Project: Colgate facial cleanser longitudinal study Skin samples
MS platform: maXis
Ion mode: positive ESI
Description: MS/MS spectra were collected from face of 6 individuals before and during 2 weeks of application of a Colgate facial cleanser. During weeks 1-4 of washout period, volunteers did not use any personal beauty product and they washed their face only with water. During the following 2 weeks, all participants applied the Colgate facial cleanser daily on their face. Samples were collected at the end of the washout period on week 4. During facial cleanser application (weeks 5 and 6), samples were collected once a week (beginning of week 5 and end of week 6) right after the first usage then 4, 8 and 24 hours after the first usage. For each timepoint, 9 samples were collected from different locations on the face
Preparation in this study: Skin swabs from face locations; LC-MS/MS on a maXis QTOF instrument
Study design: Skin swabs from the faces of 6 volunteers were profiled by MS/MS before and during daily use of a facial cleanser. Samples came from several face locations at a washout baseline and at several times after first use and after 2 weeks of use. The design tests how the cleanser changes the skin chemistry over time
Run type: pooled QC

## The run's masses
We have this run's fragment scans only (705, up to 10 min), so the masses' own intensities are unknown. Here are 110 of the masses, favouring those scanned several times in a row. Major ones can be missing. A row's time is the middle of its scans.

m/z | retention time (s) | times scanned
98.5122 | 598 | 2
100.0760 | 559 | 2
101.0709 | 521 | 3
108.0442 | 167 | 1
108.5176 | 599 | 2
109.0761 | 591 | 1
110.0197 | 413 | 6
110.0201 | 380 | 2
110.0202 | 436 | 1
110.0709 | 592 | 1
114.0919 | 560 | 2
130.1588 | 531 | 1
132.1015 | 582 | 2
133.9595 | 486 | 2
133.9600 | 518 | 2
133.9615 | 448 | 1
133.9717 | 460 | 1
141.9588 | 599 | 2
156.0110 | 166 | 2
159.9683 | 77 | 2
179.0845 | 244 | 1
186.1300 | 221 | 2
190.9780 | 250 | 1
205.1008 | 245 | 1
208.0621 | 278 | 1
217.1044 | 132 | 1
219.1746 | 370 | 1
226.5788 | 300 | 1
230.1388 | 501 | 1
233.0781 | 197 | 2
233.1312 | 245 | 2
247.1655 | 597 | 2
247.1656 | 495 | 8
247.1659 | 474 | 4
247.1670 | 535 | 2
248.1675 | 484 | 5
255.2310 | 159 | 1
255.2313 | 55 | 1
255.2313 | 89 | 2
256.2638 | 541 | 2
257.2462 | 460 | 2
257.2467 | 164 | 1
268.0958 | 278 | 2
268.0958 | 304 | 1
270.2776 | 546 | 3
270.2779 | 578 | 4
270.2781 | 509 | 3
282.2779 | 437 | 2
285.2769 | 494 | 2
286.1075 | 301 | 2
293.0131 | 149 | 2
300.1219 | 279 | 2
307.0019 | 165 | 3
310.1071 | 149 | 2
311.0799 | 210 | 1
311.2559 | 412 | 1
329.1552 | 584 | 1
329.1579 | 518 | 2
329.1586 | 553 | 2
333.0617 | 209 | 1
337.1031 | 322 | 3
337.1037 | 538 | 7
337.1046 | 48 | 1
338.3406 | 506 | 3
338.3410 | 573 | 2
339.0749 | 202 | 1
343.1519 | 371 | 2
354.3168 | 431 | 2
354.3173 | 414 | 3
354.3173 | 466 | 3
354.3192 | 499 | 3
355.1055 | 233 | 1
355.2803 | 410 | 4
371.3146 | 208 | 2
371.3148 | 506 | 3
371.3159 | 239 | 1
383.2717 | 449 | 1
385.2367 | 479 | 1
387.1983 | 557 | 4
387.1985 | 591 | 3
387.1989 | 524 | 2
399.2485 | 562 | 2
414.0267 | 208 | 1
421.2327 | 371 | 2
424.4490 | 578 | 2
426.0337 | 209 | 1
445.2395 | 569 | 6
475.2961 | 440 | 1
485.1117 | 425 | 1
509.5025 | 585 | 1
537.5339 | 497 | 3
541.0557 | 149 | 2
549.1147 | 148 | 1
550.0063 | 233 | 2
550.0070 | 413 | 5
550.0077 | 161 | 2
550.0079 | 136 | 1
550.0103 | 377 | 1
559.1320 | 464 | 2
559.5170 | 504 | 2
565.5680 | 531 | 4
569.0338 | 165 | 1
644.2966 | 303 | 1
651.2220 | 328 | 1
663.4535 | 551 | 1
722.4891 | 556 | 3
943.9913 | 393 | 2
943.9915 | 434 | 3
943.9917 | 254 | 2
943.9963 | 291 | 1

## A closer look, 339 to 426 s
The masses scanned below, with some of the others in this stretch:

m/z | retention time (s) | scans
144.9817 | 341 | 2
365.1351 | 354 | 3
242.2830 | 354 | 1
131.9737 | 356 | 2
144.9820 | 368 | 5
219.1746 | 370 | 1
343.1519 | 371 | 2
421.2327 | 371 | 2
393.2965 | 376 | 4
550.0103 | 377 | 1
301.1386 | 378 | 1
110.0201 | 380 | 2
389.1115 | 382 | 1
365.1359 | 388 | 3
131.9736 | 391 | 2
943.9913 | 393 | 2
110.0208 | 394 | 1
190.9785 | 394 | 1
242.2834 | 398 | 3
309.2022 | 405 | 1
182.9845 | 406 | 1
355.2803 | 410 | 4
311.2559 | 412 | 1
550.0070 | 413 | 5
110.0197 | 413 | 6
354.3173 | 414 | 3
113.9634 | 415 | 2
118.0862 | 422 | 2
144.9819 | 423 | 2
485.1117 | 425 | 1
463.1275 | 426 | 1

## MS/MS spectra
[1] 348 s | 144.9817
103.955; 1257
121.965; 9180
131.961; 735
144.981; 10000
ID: Likely inorganic or metal-containing ion. (p = 0.80)

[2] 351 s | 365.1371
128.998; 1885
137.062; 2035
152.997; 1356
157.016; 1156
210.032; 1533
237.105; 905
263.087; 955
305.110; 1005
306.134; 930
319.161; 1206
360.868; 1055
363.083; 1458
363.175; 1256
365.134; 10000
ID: Best ion formula, uncertain: C20H22NaO5+. This ion alone may not settle the call.

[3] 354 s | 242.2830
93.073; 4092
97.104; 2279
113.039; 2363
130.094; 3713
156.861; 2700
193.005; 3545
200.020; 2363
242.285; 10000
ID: Best ion formula, uncertain: C16H36N+. Some main peaks are unassigned, so the spectrum may be mixed.

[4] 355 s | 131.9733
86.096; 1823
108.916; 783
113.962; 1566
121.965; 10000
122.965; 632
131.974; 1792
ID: Likely inorganic or metal-containing ion. (p = 0.80)

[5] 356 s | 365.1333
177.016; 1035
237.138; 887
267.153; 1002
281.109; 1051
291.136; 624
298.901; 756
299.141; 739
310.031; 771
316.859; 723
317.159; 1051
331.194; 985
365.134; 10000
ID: Best ion formula, uncertain: C20H22NaO5+. This ion alone may not settle the call.

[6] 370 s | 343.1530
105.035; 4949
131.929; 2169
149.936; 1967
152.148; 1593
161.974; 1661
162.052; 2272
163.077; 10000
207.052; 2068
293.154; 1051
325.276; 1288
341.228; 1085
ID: Best ion formula, uncertain: C20H23O5+.

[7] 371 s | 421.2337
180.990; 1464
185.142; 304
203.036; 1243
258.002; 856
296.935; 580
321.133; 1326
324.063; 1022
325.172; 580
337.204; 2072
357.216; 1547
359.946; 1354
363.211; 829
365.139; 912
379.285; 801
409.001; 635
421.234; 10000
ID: Ion formula C18H39NaO7P+; adduct and structure open. A better scan would help confirm this.

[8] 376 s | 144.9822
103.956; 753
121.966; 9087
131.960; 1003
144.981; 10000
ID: Likely inorganic or metal-containing ion. (p = 0.80)

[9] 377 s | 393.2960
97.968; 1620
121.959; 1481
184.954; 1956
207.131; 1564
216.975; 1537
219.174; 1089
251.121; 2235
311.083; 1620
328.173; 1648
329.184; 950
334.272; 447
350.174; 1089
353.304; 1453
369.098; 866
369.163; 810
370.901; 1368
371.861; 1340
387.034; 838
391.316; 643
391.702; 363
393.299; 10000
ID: Ion formula C22H42NaO4+; adduct and structure open. This ion alone may not settle the call. Some main peaks are unassigned, so the spectrum may be mixed.

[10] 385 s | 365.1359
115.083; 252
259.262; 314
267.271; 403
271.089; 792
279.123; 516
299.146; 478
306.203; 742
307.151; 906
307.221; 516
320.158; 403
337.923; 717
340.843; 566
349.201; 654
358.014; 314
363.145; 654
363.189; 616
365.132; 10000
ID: Best ion formula, uncertain: C20H22NaO5+. This ion alone may not settle the call.

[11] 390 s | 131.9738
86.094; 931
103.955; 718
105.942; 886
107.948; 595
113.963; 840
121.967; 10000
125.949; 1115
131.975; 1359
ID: Likely inorganic or metal-containing ion. (p = 0.80)

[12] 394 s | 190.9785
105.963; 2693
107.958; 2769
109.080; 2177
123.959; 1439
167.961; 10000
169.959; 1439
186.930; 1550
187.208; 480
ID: Likely inorganic or metal-containing ion. (p = 0.80)

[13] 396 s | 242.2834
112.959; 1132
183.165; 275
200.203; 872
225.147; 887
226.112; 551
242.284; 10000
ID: Ion formula C16H36N+; adduct and structure open.

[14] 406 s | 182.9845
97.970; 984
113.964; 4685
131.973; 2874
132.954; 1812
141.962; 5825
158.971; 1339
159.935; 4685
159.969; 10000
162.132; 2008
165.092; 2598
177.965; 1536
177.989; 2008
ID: Likely inorganic or metal-containing ion. (p = 0.80)

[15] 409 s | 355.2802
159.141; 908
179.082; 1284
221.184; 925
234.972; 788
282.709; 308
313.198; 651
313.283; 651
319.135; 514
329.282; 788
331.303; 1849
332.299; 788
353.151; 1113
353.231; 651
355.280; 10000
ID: Best ion formula, uncertain: C19H40NaO4+. This ion alone may not settle the call.

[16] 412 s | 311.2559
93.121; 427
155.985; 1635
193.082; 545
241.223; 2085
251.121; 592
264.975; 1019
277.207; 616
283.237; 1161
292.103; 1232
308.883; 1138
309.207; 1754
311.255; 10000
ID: Best ion formula, uncertain: C19H35O3+. A better scan would help confirm this.

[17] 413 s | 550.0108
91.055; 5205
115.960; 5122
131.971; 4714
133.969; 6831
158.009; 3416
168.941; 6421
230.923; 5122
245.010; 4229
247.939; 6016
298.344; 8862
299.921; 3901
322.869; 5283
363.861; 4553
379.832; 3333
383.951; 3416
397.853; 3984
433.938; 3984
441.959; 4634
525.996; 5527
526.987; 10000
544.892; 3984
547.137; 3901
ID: Fragments with one fitting formula: 91.055 C7H7+. No formula scored well. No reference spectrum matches.

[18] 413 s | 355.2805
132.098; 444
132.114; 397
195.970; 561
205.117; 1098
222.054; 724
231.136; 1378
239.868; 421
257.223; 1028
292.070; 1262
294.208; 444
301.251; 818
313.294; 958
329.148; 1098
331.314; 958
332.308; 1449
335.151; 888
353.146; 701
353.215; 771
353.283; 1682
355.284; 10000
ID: Best ion formula, uncertain: C21H39O4+. A better scan would help confirm this.

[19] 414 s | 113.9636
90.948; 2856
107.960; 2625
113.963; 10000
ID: Reads as iron adduct ion (FeC2H4NO+). A better scan would help confirm this. (p = 0.92)

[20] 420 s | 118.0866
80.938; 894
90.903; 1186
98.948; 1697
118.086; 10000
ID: Best ion formula, uncertain: C5H12NO2+.

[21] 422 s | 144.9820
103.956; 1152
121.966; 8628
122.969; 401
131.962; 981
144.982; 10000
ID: Best ion formula, uncertain: C5H2N2NaS+. A better scan would help confirm this.

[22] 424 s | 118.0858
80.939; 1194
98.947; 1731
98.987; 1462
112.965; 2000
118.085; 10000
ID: Ion formula C5H12NO2+; adduct and structure open.

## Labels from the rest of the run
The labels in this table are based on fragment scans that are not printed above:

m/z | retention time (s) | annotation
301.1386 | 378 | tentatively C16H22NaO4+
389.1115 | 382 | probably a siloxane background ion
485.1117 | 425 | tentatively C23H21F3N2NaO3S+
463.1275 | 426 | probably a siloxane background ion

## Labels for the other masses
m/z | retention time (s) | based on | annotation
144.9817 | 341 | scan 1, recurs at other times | probably an inorganic or metal-containing ion (perhaps background, or a peak's tail)
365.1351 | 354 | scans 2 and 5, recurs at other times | tentatively C20H22NaO5+ (perhaps background, or a peak's tail)
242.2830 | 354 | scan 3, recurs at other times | tentatively C16H36N+ (the spectrum may be mixed) (perhaps background, or a peak's tail)
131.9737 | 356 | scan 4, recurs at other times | probably an inorganic or metal-containing ion (perhaps background, or a peak's tail)
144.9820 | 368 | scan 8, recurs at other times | probably an inorganic or metal-containing ion (perhaps background, or a peak's tail)
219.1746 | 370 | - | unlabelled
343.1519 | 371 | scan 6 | tentatively C20H23O5+
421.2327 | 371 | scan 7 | probably C18H39NaO7P+
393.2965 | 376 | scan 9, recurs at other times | probably C22H42NaO4+ (the spectrum may be mixed) (perhaps background, or a peak's tail)
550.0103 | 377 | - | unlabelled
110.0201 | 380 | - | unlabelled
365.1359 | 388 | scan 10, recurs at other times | tentatively C20H22NaO5+ (perhaps background, or a peak's tail)
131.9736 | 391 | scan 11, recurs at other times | probably an inorganic or metal-containing ion (perhaps background, or a peak's tail)
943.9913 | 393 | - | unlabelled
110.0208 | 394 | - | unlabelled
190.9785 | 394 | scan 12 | probably an inorganic or metal-containing ion
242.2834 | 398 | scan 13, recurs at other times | probably C16H36N+ (perhaps background, or a peak's tail)
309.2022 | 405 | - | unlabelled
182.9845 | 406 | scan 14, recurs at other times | probably an inorganic or metal-containing ion (perhaps background, or a peak's tail)
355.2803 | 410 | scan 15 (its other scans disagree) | tentatively C19H40NaO4+
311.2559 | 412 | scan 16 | tentatively C19H35O3+
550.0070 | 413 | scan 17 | unlabelled
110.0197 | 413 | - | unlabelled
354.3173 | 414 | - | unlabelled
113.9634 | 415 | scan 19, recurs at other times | probably an iron adduct ion (perhaps background, or a peak's tail)
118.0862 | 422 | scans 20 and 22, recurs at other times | tentatively C5H12NO2+ (perhaps background, or a peak's tail)
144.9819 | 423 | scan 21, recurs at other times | tentatively C5H2N2NaS+ (perhaps background, or a peak's tail)